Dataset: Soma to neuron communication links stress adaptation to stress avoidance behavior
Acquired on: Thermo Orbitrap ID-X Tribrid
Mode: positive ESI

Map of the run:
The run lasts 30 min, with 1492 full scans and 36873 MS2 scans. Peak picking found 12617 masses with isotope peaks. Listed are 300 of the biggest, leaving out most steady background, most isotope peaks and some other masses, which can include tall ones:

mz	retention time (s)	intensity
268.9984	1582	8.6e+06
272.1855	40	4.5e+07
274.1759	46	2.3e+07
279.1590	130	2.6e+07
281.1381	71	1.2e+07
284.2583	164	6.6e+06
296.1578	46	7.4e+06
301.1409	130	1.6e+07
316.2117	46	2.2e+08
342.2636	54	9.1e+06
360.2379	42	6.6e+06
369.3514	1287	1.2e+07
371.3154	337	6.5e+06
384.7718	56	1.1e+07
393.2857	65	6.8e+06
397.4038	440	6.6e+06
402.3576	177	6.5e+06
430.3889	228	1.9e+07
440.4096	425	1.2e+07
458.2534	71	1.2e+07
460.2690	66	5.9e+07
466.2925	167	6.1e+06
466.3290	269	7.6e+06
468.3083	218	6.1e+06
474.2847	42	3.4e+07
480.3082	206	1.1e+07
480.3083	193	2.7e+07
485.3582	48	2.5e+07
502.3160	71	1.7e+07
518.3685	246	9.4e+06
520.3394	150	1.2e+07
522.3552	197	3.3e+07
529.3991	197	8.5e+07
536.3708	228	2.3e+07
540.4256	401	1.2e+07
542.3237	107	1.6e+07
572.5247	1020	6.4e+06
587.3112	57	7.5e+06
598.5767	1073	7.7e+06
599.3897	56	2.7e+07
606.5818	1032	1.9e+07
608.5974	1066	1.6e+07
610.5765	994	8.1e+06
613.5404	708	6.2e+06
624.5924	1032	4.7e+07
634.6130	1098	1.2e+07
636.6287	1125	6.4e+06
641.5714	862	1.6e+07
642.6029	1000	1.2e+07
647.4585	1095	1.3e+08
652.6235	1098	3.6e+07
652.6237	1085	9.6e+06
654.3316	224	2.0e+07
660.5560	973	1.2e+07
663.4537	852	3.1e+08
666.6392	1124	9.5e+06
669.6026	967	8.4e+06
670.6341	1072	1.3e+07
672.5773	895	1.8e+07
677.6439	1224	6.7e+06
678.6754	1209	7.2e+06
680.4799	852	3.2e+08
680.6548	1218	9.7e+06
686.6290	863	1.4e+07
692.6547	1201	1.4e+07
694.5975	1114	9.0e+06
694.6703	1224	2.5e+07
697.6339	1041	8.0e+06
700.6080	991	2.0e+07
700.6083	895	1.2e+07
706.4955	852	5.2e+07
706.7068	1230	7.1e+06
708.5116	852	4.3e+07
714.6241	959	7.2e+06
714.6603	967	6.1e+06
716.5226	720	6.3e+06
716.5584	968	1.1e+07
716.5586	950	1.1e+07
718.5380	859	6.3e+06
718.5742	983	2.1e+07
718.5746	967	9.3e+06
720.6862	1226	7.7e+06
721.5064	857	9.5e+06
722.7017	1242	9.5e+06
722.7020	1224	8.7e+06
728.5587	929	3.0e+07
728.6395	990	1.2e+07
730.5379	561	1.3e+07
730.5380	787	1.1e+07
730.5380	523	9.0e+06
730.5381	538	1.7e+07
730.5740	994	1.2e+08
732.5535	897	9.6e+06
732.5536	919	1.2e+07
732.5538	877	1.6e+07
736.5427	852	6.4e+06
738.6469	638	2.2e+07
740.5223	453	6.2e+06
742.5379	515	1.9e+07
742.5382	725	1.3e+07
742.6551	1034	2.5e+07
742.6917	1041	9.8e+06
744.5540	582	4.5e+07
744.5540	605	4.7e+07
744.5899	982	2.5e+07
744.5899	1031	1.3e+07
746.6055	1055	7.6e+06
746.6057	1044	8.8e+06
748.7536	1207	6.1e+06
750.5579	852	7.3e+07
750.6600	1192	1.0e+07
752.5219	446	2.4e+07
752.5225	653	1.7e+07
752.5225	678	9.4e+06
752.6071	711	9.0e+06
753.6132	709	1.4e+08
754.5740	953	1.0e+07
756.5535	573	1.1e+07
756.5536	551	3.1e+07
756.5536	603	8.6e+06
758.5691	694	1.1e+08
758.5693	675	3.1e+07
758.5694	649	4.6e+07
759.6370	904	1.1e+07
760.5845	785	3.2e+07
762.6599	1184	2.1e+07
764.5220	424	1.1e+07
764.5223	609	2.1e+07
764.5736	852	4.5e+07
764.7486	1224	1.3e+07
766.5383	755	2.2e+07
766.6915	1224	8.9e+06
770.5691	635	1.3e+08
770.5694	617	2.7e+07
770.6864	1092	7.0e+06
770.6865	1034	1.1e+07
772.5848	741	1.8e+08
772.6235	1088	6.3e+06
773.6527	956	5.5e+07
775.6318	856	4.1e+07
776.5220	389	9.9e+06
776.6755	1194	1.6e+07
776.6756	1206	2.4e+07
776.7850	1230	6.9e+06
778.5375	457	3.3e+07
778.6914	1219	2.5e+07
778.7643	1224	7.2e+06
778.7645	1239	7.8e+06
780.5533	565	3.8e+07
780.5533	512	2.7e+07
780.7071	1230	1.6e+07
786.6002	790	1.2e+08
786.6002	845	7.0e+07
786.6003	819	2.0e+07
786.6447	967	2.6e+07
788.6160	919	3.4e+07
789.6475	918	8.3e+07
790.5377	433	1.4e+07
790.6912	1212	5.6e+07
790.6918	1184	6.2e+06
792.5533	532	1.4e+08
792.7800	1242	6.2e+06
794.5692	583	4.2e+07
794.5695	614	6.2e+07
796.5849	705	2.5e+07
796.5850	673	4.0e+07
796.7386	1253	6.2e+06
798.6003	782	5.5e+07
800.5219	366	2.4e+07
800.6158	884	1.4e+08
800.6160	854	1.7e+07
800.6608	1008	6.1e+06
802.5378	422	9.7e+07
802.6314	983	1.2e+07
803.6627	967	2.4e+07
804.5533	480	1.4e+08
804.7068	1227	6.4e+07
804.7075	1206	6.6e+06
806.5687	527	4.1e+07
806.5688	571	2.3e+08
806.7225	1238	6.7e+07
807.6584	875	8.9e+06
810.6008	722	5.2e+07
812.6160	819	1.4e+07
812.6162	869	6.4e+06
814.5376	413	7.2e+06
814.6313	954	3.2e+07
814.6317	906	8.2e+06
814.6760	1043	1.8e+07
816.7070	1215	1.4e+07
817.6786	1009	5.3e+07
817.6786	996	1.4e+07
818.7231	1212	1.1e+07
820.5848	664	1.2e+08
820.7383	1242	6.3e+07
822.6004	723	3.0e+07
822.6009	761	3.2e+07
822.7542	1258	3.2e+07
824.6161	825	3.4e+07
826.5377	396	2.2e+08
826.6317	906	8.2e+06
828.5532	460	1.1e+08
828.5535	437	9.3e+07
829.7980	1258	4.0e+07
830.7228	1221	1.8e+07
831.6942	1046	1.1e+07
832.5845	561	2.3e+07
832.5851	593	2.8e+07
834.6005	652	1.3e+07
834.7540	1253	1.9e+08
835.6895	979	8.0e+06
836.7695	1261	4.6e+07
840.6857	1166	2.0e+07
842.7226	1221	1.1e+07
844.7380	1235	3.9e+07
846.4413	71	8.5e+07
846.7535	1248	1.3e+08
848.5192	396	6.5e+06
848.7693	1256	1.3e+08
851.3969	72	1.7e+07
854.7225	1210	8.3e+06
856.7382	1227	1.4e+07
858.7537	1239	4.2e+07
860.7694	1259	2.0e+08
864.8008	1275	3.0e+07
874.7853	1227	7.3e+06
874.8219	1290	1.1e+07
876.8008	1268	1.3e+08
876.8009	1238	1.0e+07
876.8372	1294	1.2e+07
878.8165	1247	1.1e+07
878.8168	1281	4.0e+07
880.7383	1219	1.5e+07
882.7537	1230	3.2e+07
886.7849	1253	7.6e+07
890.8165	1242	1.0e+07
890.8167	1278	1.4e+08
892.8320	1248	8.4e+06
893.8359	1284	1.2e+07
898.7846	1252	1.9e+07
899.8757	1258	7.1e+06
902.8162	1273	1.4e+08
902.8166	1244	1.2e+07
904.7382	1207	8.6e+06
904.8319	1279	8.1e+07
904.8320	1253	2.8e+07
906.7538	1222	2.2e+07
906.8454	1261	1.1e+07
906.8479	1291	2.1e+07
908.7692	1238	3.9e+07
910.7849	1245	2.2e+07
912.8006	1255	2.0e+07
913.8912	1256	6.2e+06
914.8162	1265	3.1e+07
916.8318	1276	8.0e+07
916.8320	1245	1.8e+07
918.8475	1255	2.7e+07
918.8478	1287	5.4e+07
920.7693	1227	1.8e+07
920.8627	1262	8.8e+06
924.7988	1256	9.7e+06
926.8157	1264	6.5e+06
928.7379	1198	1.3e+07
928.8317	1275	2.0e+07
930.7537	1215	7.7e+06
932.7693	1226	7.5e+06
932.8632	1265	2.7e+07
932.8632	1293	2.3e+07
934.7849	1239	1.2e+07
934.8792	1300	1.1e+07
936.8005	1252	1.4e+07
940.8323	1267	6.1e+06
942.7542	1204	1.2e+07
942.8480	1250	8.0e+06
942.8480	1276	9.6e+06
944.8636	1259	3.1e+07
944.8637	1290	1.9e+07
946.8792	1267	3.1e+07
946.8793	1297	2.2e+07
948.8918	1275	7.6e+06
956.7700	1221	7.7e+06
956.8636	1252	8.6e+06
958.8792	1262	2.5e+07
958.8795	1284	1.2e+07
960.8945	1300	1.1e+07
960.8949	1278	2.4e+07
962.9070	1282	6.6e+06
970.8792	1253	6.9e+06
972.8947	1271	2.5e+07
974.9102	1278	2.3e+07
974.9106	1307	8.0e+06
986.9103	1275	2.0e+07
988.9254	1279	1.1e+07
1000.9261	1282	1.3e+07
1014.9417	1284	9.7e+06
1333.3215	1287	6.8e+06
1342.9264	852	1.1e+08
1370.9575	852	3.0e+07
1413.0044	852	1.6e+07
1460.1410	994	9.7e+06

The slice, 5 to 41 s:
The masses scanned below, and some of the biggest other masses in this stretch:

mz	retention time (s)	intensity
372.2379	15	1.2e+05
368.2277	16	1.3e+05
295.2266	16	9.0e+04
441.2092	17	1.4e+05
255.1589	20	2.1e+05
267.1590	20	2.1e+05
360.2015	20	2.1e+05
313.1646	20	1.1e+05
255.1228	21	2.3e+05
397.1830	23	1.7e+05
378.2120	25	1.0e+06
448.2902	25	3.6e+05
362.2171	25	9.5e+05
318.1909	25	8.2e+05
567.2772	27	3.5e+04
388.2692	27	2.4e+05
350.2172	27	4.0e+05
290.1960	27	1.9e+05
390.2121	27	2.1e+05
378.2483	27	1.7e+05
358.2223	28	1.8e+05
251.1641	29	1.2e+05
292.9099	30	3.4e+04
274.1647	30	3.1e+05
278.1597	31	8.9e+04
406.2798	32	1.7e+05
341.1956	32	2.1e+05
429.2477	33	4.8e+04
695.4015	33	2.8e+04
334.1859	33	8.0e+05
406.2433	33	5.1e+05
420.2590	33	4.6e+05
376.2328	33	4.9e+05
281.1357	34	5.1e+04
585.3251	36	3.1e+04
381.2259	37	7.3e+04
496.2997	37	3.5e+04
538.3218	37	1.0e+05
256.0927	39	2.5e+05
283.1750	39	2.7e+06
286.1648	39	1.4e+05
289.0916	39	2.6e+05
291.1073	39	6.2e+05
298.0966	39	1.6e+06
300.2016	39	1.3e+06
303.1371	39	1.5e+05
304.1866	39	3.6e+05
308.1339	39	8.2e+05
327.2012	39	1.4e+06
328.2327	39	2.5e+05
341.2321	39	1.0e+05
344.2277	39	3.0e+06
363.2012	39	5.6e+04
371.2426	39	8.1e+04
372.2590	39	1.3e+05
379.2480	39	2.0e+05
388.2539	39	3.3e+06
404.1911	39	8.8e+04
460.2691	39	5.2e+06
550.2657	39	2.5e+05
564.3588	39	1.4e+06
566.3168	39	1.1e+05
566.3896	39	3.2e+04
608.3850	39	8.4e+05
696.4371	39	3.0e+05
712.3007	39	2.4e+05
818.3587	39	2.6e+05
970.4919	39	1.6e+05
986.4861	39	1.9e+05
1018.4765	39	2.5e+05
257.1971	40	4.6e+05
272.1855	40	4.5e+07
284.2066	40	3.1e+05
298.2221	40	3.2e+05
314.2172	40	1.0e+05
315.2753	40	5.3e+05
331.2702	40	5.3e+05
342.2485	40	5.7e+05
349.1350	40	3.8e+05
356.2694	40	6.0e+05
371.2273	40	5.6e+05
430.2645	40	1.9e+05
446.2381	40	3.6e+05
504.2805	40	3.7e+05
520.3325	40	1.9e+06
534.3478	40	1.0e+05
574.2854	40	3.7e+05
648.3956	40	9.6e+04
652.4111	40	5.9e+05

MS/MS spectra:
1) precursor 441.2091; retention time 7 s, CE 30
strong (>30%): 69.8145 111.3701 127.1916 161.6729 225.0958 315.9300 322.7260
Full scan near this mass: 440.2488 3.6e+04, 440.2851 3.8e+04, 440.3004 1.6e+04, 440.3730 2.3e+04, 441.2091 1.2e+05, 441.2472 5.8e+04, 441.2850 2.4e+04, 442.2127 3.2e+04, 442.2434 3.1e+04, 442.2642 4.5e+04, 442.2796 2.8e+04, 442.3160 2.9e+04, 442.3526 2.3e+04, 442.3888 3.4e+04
The ion is C20H34NaO9+. Another ion of the same compound would help confirm this. Much of the strong signal is not assigned to this ion.

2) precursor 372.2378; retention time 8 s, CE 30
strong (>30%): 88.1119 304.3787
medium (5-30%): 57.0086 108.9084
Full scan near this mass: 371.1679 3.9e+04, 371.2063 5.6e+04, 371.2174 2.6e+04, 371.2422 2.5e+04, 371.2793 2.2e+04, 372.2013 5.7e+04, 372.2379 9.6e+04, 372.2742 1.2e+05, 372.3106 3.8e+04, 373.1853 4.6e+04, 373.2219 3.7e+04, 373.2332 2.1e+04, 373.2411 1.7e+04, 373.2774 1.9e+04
Ion formula probably C19H34NO6+. Another ion of the same compound would help confirm this. The spectrum may be mixed.
Assigned peaks: 88.1119: C5H14N+

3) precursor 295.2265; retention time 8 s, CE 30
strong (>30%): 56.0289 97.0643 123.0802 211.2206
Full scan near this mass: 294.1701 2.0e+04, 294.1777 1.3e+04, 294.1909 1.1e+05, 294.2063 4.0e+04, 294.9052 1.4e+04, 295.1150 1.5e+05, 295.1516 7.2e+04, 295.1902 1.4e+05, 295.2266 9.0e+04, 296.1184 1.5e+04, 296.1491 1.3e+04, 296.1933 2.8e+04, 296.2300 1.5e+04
Ion formula probably C18H31O3+. The spectrum may be mixed.
Assigned peaks: 123.0802: C8H11O+; 97.0643: C6H9O+
Structure candidates for C18H30O3 [M+H]+, most likely first: CCCCC(C)CC1(CC)C=C(CC)C(=CC(=O)OC)O1 0.37; CCCCC(CC)CC1(C)C=C(CC)C(=CC(=O)OC)O1 0.11; 4-hydroxy-6-(11-methyldodecyl)-pyran-2-one, CC(C)CCCCCCCCCCc1cc(O)cc(=O)o1 0.06; not listed 0.46

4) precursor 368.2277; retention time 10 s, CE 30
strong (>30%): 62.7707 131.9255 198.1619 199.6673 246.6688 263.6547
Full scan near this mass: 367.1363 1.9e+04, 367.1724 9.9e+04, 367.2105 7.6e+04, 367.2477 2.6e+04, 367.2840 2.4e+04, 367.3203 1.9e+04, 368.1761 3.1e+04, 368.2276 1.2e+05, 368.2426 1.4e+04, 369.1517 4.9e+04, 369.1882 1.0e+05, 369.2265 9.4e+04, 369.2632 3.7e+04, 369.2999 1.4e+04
Ion formula probably C16H34NO8+. Another ion of the same compound would help confirm this. Much of the strong signal is not assigned to this ion.

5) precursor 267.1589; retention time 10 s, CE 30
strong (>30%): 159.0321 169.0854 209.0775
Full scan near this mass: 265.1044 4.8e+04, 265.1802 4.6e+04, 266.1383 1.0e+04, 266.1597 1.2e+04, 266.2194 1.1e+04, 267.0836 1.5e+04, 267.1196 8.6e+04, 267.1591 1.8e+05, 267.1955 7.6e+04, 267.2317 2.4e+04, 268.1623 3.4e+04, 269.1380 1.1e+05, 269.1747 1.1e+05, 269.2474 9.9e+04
Ion formula probably C15H23O4+. The spectrum may be mixed.

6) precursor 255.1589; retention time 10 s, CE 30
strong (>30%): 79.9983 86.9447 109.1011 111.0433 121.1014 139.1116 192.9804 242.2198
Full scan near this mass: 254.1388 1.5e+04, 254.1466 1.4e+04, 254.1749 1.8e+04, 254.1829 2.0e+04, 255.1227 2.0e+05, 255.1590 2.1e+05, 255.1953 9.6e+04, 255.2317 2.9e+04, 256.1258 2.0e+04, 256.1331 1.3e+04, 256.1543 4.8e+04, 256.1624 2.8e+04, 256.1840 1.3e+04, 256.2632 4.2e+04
Ion formula probably C14H23O4+. The spectrum may be mixed.
Assigned peaks: 139.1116: C9H15O+; 121.1014: C9H13+; 111.0433: C6H7O2+; 109.1011: C8H13+
Structure candidates for C14H22O4 [M+H]+, most likely first: 3,10-dioxabicyclo[10.4.0]hexadecane-4,9-dione, O=C1CCCCC(=O)OCC2CCCCC2CO1 0.11; COC(=O)CC1(C)OCC2(CC=C(C)CC2)CO1 0.04; not listed 0.85

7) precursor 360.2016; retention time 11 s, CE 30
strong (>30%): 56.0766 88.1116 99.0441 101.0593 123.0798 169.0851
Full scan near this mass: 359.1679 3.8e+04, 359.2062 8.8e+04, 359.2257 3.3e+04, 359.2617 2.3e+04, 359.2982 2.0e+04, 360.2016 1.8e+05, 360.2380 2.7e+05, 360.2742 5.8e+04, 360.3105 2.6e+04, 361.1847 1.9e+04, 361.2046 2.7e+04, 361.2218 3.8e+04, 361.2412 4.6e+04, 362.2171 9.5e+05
Ion formula probably C17H30NO7+. The spectrum may be mixed.
Assigned peaks: 169.0851: C9H13O3+; 123.0798: C8H11O+; 101.0593: C5H9O2+; 99.0441: C5H7O2+; 88.1116: C5H14N+

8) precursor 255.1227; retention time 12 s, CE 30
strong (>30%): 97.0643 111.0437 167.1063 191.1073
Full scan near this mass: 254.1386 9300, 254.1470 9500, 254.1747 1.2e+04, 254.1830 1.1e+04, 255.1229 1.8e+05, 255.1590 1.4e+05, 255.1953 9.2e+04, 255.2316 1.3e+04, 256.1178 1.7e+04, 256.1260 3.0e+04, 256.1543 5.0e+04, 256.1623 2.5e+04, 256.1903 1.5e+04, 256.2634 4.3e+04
Likely formula C13H18O5 ([M+H]+, ion C13H19O5+). The spectrum may be mixed.
Assigned peaks: 191.1073: C12H15O2+; 167.1063: C10H15O2+; 111.0437: C6H7O2+; 97.0643: C6H9O+
Structure candidates for C13H18O5 [M+H]+, most likely first: CC(=O)C(CC(=O)O)C1=C(O)CC(C)(C)CC1=O 0.34; not listed 0.66

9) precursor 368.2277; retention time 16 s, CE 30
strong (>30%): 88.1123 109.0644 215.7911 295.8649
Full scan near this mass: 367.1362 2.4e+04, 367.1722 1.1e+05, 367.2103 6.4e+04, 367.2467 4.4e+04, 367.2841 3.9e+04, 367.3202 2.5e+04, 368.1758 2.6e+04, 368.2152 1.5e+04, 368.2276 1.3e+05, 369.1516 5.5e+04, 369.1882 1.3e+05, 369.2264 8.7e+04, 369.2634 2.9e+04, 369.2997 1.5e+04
The ion is C16H34NO8+. Another ion of the same compound would help confirm this.
Assigned peaks: 109.0644: C7H9O+; 88.1123: C5H14N+

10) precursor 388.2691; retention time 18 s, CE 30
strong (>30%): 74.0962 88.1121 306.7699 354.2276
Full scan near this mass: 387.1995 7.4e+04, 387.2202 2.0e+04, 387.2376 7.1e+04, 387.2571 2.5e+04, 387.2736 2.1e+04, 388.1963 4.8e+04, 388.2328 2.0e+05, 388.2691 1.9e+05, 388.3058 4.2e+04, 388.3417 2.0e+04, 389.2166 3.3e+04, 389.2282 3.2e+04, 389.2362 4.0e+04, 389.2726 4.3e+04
Ion formula probably C20H38NO6+. The spectrum may be mixed.
Assigned peaks: 354.2276: C19H32NO5+; 88.1121: C5H14N+; 74.0962: C4H12N+
Structure candidates for C20H34O6 [M+NH4]+, most likely first: TXB2, CCCCCC(O)C=CC1OC(O)CC(O)C1CC=CCCCC(=O)O 0.14; not listed 0.86

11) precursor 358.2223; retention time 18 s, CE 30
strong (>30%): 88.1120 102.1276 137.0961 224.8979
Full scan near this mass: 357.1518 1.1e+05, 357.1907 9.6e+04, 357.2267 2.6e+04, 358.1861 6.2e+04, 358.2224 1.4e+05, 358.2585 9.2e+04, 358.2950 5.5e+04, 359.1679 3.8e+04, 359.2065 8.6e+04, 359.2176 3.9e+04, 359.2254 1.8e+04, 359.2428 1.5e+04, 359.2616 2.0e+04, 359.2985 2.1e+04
Ion formula probably C18H32NO6+. This scan alone may not settle the call. The spectrum may be mixed.
Assigned peaks: 137.0961: C9H13O+; 102.1276: C6H16N+; 88.1120: C5H14N+

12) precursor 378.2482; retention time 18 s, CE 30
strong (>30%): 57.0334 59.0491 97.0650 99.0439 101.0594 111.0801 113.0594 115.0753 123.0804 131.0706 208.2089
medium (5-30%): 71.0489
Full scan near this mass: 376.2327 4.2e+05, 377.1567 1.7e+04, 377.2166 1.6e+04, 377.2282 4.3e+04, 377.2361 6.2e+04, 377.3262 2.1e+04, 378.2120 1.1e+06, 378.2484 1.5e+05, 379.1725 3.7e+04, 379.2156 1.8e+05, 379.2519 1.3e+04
Likely formula C18H32O7 ([M+NH4]+, ion C18H36NO7+). The spectrum may be mixed.
Assigned peaks: 131.0706: C6H11O3+; 123.0804: C8H11O+; 115.0753: C6H11O2+; 113.0594: C6H9O2+; 111.0801: C7H11O+; 101.0594: C5H9O2+; 99.0439: C5H7O2+; 97.0650: C6H9O+; 71.0489: C4H7O+; 59.0491: C3H7O+; 57.0334: C3H5O+

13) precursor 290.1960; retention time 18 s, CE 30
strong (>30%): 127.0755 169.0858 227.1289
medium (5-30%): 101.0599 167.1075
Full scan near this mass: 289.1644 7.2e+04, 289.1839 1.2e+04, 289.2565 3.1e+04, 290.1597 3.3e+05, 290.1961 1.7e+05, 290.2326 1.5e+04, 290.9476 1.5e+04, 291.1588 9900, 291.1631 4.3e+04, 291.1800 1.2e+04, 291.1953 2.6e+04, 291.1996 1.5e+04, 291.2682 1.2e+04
Likely formula C14H24O5 ([M+NH4]+, ion C14H28NO5+). Much of the strong signal is not assigned to this ion. The spectrum may be mixed.

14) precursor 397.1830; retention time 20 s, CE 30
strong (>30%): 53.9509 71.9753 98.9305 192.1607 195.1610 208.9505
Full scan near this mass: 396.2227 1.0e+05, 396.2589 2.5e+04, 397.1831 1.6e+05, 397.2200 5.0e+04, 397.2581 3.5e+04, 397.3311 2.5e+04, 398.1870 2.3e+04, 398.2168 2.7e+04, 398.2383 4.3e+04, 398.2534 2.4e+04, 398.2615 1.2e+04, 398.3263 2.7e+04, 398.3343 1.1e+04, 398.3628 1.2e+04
The ion is C18H30NaO8+. Another ion of the same compound would help confirm this. Much of the strong signal is not assigned to this ion.

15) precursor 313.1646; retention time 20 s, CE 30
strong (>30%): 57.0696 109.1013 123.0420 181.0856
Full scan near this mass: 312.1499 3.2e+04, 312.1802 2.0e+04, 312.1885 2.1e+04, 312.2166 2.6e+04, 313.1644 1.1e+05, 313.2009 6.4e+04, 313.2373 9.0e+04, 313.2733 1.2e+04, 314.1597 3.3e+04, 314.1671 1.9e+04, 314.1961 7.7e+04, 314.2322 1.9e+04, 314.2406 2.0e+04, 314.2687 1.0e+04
Ion formula probably C16H25O6+. The spectrum may be mixed.
Assigned peaks: 181.0856: C10H13O3+; 109.1013: C8H13+; 57.0696: C4H9+
Structure candidates for C16H24O6 [M+H]+, most likely first: c1ccc2c(c1)OCCOCCOCCOCCOCCO2 0.15; not listed 0.85

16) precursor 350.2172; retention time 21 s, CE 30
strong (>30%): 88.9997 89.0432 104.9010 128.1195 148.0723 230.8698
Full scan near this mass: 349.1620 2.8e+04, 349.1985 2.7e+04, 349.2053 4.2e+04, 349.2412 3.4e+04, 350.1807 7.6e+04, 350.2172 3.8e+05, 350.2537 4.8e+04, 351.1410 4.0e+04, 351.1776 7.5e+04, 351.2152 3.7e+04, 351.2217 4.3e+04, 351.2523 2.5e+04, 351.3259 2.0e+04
Ion formula probably C16H32NO7+. This scan alone may not settle the call.

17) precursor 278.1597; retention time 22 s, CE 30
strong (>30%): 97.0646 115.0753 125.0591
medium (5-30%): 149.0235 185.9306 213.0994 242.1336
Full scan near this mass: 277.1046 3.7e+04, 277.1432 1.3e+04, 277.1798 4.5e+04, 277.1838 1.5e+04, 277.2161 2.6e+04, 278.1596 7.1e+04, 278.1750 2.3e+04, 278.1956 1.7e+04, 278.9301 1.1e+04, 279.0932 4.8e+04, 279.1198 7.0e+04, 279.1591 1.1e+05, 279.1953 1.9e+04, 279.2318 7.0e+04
The ion is C12H24NO6+.
Assigned peaks: 213.0994: C10H15NO4+•; 149.0235: C8H5O3+; 125.0591: C7H9O2+; 115.0753: C6H11O2+; 97.0646: C6H9O+

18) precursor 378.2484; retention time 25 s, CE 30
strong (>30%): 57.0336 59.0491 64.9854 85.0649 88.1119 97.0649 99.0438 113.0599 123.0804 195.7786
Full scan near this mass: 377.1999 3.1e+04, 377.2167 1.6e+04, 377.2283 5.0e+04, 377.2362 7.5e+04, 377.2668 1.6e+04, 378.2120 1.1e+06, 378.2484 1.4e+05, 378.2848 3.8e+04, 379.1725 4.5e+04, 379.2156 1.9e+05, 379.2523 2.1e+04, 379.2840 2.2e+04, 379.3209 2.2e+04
The ion is C18H36NO7+.
Assigned peaks: 123.0804: C8H11O+; 113.0599: C6H9O2+; 99.0438: C5H7O2+; 97.0649: C6H9O+; 85.0649: C5H9O+; 59.0491: C3H7O+; 57.0336: C3H5O+

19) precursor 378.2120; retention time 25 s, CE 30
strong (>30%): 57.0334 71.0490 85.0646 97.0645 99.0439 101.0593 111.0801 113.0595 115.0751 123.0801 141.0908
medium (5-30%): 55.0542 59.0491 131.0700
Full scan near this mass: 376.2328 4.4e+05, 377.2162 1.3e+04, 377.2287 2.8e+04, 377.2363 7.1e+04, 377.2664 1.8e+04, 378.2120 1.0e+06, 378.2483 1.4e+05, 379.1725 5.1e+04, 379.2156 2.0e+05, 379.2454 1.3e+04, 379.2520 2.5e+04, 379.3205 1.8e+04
The ion is C17H32NO8+.
Assigned peaks: 141.0908: C8H13O2+; 131.0700: C6H11O3+; 123.0801: C8H11O+; 115.0751: C6H11O2+; 113.0595: C6H9O2+; 111.0801: C7H11O+; 101.0593: C5H9O2+; 99.0439: C5H7O2+; 97.0645: C6H9O+; 85.0646: C5H9O+; 71.0490: C4H7O+; 59.0491: C3H7O+; 57.0334: C3H5O+; 55.0542: C4H7+

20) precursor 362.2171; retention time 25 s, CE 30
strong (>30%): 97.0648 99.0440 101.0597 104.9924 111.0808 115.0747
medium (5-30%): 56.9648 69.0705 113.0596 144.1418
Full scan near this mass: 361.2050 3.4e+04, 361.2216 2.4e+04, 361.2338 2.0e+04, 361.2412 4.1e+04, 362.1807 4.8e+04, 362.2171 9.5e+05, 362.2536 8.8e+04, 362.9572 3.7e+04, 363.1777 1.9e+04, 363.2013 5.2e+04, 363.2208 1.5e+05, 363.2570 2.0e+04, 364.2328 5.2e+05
The ion is C17H32NO7+.
Assigned peaks: 115.0747: C6H11O2+; 113.0596: C6H9O2+; 111.0808: C7H11O+; 101.0597: C5H9O2+; 99.0440: C5H7O2+; 97.0648: C6H9O+; 69.0705: C5H9+
Structure candidates for C17H28O7 [M+NH4]+, most likely first: [6-oxo-6-(2-prop-2-enoyloxyethoxy)hexyl] 6-hydroxyhexanoate, C=CC(=O)OCCOC(=O)CCCCCOC(=O)CCCCCO 0.11; C=CC(=O)OCCCOC(C1COC(C)(C)O1)C1COC(C)(C)O1 0.04; not listed 0.85

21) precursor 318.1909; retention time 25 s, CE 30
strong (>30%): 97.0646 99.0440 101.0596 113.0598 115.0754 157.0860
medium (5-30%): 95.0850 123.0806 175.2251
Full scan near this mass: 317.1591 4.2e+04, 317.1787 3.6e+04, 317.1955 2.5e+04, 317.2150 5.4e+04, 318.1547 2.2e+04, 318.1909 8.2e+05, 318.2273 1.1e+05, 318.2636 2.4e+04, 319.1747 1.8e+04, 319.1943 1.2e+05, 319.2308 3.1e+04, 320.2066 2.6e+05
Ion formula probably C15H28NO6+.
Assigned peaks: 157.0860: C8H13O3+; 123.0806: C8H11O+; 115.0754: C6H11O2+; 113.0598: C6H9O2+; 101.0596: C5H9O2+; 99.0440: C5H7O2+; 97.0646: C6H9O+; 95.0850: C7H11+

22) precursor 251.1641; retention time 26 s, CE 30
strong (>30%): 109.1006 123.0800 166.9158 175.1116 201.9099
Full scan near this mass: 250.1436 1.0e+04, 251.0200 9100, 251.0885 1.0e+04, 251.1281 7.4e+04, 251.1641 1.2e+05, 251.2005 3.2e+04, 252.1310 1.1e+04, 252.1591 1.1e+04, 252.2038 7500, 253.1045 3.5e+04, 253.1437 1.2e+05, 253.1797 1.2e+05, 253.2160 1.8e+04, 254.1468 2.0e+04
The ion is C15H23O3+.
Assigned peaks: 175.1116: C12H15O+; 123.0800: C8H11O+; 109.1006: C8H13+
Structure candidates for C15H22O3 [M+H]+, most likely first: 3-formyl-7,11-dimethyldodeca-2,6,10-trienoic acid, CC(C)=CCCC(C)=CCCC(C=O)=CC(=O)O 0.15; Irlactin E, CC1C2CC(C(C=O)=C3CC(C)(C)CC31)C(O)O2 0.09; not listed 0.76

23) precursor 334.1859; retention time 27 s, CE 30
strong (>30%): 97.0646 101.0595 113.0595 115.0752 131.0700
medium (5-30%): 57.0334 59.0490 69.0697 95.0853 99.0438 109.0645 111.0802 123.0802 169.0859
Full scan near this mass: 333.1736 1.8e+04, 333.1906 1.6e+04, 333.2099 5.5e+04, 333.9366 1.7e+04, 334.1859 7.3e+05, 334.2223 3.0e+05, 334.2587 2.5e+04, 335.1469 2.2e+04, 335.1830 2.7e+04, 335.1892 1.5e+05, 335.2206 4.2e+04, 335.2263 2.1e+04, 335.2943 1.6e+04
Likely formula C15H24O7 ([M+NH4]+, ion C15H28NO7+).
Assigned peaks: 169.0859: C9H13O3+; 131.0700: C6H11O3+; 123.0802: C8H11O+; 115.0752: C6H11O2+; 113.0595: C6H9O2+; 111.0802: C7H11O+; 109.0645: C7H9O+; 101.0595: C5H9O2+; 99.0438: C5H7O2+; 97.0646: C6H9O+; 95.0853: C7H11+; 69.0697: C5H9+; 59.0490: C3H7O+; 57.0334: C3H5O+

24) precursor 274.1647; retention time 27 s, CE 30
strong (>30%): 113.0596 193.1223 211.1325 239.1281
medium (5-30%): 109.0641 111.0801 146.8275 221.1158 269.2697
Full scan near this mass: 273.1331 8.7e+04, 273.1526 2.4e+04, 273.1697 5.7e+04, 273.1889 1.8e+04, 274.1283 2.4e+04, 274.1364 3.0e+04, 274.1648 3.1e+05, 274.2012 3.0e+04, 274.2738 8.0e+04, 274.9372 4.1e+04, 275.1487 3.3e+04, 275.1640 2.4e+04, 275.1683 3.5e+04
Likely formula C13H20O5 ([M+NH4]+, ion C13H24NO5+).
Assigned peaks: 239.1281: C13H19O4+; 211.1325: C12H19O3+; 193.1223: C12H17O2+; 113.0596: C6H9O2+; 111.0801: C7H11O+; 109.0641: C7H9O+

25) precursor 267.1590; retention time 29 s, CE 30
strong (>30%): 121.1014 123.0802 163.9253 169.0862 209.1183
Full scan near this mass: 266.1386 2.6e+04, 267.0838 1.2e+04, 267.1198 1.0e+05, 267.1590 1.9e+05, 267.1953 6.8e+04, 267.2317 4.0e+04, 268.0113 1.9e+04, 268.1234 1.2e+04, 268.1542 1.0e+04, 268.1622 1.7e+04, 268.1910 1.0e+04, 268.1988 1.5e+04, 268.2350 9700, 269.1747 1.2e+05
The ion is C15H23O4+.
Assigned peaks: 169.0862: C9H13O3+; 123.0802: C8H11O+; 121.1014: C9H13+

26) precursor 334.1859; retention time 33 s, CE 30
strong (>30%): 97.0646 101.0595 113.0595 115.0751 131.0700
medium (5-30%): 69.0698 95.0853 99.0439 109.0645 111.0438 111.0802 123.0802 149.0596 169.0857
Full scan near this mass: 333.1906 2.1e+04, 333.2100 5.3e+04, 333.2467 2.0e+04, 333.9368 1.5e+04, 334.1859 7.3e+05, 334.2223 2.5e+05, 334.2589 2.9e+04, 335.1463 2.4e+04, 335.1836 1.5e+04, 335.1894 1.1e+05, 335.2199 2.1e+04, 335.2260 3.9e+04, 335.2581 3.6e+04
The ion is C15H28NO7+.
Assigned peaks: 169.0857: C9H13O3+; 149.0596: C9H9O2+; 131.0700: C6H11O3+; 123.0802: C8H11O+; 115.0751: C6H11O2+; 113.0595: C6H9O2+; 111.0802: C7H11O+; 111.0438: C6H7O2+; 109.0645: C7H9O+; 101.0595: C5H9O2+; 99.0439: C5H7O2+; 97.0646: C6H9O+; 95.0853: C7H11+; 69.0698: C5H9+

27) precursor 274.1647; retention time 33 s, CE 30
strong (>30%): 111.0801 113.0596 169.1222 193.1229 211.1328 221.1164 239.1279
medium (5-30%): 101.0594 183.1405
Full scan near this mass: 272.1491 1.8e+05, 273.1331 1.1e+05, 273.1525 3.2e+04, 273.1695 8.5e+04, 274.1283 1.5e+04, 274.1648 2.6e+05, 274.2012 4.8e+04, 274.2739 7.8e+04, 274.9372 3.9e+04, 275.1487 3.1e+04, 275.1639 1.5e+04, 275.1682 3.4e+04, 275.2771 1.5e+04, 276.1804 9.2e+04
Likely formula C13H20O5 ([M+NH4]+, ion C13H24NO5+).
Assigned peaks: 239.1279: C13H19O4+; 221.1164: C13H17O3+; 211.1328: C12H19O3+; 193.1229: C12H17O2+; 169.1222: C10H17O2+; 113.0596: C6H9O2+; 111.0801: C7H11O+; 101.0594: C5H9O2+
Structure candidates for C13H20O5 [M+NH4]+, most likely first: CC1CC(C)(C2OC(=O)C(C)C(O)C2C)OC1=O 0.20; CC(=O)C1(C)CC2(O)CC(C)(C(C)=O)OC2(C)O1 0.08; not listed 0.72

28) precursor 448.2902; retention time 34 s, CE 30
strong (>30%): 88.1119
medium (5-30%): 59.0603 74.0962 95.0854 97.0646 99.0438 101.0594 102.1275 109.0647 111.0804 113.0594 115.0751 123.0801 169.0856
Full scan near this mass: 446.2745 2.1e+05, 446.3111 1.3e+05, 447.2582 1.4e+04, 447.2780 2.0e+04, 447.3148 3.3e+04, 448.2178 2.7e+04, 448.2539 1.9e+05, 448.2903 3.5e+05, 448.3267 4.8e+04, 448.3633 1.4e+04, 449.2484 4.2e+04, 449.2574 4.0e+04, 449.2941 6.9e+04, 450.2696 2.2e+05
Ion formula probably C22H42NO8+.
Assigned peaks: 169.0856: C9H13O3+; 123.0801: C8H11O+; 115.0751: C6H11O2+; 113.0594: C6H9O2+; 111.0804: C7H11O+; 109.0647: C7H9O+; 102.1275: C6H16N+; 101.0594: C5H9O2+; 99.0438: C5H7O2+; 97.0646: C6H9O+; 95.0854: C7H11+; 88.1119: C5H14N+; 74.0962: C4H12N+

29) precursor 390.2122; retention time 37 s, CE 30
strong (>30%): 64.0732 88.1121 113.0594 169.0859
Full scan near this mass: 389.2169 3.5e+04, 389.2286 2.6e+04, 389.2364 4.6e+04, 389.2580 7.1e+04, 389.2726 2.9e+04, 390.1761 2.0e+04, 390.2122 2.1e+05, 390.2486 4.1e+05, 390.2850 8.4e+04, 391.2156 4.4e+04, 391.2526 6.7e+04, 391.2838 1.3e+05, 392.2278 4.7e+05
The ion is C18H32NO8+.
Assigned peaks: 169.0859: C9H13O3+; 113.0594: C6H9O2+; 88.1121: C5H14N+

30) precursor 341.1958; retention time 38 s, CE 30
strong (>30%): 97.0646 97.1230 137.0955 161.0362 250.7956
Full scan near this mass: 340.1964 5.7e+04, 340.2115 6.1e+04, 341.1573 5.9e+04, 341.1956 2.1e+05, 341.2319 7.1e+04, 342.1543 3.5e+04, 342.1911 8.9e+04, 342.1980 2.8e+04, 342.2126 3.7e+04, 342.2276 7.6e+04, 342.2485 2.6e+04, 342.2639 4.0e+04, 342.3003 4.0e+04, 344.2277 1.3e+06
Ion formula probably C18H29O6+.

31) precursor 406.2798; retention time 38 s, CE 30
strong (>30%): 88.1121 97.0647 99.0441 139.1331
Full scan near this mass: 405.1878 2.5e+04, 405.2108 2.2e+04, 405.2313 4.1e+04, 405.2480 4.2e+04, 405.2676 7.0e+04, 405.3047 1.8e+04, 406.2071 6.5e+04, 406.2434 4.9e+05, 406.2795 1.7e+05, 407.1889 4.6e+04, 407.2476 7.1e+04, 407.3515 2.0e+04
Ion formula probably C20H40NO7+. The spectrum may be mixed.
Assigned peaks: 99.0441: C5H7O2+; 97.0647: C6H9O+; 88.1121: C5H14N+

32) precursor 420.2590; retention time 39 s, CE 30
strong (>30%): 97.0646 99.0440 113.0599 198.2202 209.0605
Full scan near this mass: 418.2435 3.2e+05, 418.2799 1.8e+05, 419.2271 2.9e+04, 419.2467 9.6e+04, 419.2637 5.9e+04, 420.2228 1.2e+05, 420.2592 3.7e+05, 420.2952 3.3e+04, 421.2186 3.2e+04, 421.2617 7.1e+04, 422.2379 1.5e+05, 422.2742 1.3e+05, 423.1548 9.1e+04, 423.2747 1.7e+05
Ion formula probably C20H38NO8+.
Assigned peaks: 113.0599: C6H9O2+; 99.0440: C5H7O2+; 97.0646: C6H9O+

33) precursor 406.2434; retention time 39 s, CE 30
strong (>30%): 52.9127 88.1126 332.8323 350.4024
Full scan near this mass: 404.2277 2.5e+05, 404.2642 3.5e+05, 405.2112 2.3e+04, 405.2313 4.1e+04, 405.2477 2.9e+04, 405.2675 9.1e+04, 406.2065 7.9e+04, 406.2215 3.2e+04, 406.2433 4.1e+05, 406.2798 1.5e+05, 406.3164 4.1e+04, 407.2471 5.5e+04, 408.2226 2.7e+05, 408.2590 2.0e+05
Ion formula probably C19H36NO8+. This scan alone may not settle the call. Much of the strong signal is not assigned to this ion.

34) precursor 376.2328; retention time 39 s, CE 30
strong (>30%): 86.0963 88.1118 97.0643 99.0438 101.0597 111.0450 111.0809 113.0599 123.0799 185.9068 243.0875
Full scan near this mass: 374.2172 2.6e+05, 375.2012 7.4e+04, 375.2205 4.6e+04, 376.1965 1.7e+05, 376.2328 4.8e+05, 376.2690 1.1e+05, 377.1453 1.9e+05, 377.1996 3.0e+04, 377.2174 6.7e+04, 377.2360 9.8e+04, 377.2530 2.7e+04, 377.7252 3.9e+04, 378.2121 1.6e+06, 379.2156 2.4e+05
Ion formula probably C18H34NO7+. This scan alone may not settle the call.
Assigned peaks: 123.0799: C8H11O+; 113.0599: C6H9O2+; 111.0809: C7H11O+; 101.0597: C5H9O2+; 99.0438: C5H7O2+; 97.0643: C6H9O+; 88.1118: C5H14N+; 86.0963: C5H12N+

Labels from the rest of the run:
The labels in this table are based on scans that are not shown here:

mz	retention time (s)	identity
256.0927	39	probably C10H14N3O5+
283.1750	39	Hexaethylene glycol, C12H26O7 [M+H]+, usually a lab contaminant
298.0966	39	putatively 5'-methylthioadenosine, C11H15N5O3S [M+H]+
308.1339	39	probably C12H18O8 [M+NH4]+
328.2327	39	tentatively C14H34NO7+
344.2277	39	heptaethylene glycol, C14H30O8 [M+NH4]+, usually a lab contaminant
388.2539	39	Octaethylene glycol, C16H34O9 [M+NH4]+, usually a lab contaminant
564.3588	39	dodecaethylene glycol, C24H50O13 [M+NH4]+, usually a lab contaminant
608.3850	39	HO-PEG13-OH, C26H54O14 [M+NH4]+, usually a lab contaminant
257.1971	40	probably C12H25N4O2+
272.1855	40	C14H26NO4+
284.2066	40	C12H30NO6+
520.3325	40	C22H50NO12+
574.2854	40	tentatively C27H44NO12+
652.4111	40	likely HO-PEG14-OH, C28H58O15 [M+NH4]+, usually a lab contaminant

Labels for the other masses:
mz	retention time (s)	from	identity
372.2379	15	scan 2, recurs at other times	tentatively C19H34NO6+ (the spectrum may be mixed) (perhaps background, or a peak's tail)
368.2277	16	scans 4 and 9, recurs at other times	tentatively C16H34NO8+ (the spectrum may be mixed) (perhaps background, or a peak's tail)
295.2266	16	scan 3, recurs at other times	tentatively C18H31O3+ (the spectrum may be mixed) (perhaps background, or a peak's tail)
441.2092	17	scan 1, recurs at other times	probably C20H34NaO9+ (the spectrum may be mixed) (perhaps background, or a peak's tail)
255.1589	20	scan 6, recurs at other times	tentatively C14H23O4+ (the spectrum may be mixed) (perhaps background, or a peak's tail)
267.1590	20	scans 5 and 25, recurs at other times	tentatively C15H23O4+ (the spectrum may be mixed) (perhaps background, or a peak's tail)
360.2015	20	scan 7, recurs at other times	tentatively C17H30NO7+ (the spectrum may be mixed) (perhaps background, or a peak's tail)
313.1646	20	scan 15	tentatively C16H25O6+ (the spectrum may be mixed)
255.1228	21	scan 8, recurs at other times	probably C13H18O5 [M+H]+ (the spectrum may be mixed) (perhaps background, or a peak's tail)
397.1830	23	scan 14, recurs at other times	probably C18H30NaO8+ (the spectrum may be mixed) (perhaps background, or a peak's tail)
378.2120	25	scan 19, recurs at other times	C17H32NO8+ (perhaps background, or a peak's tail)
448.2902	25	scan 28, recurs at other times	tentatively C22H42NO8+ (perhaps background, or a peak's tail)
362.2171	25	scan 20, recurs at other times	C17H32NO7+ (perhaps background, or a peak's tail)
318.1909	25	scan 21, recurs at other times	tentatively C15H28NO6+ (perhaps background, or a peak's tail)
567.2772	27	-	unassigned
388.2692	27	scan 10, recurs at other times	tentatively C20H38NO6+ (the spectrum may be mixed) (perhaps background, or a peak's tail)
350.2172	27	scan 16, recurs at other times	tentatively C16H32NO7+ (perhaps background, or a peak's tail)
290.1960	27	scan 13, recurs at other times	probably C14H24O5 [M+NH4]+ (the spectrum may be mixed) (perhaps background, or a peak's tail)
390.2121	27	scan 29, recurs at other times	C18H32NO8+ (perhaps background, or a peak's tail)
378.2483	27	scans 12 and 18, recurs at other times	probably C18H32O7 [M+NH4]+ (the spectrum may be mixed) (perhaps background, or a peak's tail)
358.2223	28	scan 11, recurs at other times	tentatively C18H32NO6+ (the spectrum may be mixed) (perhaps background, or a peak's tail)
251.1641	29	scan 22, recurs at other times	C15H23O3+ (perhaps background, or a peak's tail)
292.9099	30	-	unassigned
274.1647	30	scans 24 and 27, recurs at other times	probably C13H20O5 [M+NH4]+ (perhaps background, or a peak's tail)
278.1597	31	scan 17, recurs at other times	C12H24NO6+ (perhaps background, or a peak's tail)
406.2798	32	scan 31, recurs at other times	tentatively C20H40NO7+ (the spectrum may be mixed) (perhaps background, or a peak's tail)
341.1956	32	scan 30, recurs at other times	tentatively C18H29O6+ (perhaps background, or a peak's tail)
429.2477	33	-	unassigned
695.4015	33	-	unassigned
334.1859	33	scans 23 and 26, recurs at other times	probably C15H24O7 [M+NH4]+ (perhaps background, or a peak's tail)
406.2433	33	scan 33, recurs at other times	tentatively C19H36NO8+ (the spectrum may be mixed) (perhaps background, or a peak's tail)
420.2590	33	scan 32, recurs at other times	tentatively C20H38NO8+ (perhaps background, or a peak's tail)
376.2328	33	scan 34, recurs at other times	tentatively C18H34NO7+ (perhaps background, or a peak's tail)
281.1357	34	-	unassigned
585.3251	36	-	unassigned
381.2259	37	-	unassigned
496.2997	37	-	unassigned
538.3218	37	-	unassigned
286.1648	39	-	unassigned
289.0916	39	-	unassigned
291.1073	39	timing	probably [M+H]+ of the molecule that gives 308.1339 (C12H18O8)
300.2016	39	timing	probably [M+NH4]+ of the molecule that gives 283.1750 (Hexaethylene glycol), usually a lab contaminant
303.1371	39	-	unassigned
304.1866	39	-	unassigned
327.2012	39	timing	probably [M+H]+ of the molecule that gives 344.2277 (heptaethylene glycol), usually a lab contaminant
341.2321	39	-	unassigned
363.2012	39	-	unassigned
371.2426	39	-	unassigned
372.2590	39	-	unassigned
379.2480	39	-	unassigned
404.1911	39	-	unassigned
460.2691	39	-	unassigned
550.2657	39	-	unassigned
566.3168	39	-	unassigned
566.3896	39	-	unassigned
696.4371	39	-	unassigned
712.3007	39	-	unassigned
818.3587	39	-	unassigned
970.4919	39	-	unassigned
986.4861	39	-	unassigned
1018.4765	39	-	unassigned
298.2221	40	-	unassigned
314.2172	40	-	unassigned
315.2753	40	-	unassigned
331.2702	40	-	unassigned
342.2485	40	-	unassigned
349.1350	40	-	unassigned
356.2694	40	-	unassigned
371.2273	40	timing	probably [M+H]+ of the molecule that gives 388.2539 (Octaethylene glycol), usually a lab contaminant
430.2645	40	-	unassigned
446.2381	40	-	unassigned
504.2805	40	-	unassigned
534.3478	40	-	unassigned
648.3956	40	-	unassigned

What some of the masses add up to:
- At 39 s, 2 masses probably come from one molecule, Octaethylene glycol (C16H34O9), usually a lab contaminant: 388.2539 [M+NH4]+ and 371.2273 [M+H]+.
- At 39 s, 2 masses probably come from one molecule, heptaethylene glycol (C14H30O8), usually a lab contaminant: 344.2277 [M+NH4]+ and 327.2012 [M+H]+.
- At 39 s, 2 masses probably come from one molecule, Hexaethylene glycol (C12H26O7), usually a lab contaminant: 283.1750 [M+H]+ and 300.2016 [M+NH4]+.
- At 39 s, 2 masses probably come from one molecule, C12H18O8: 308.1339 [M+NH4]+ and 291.1073 [M+H]+.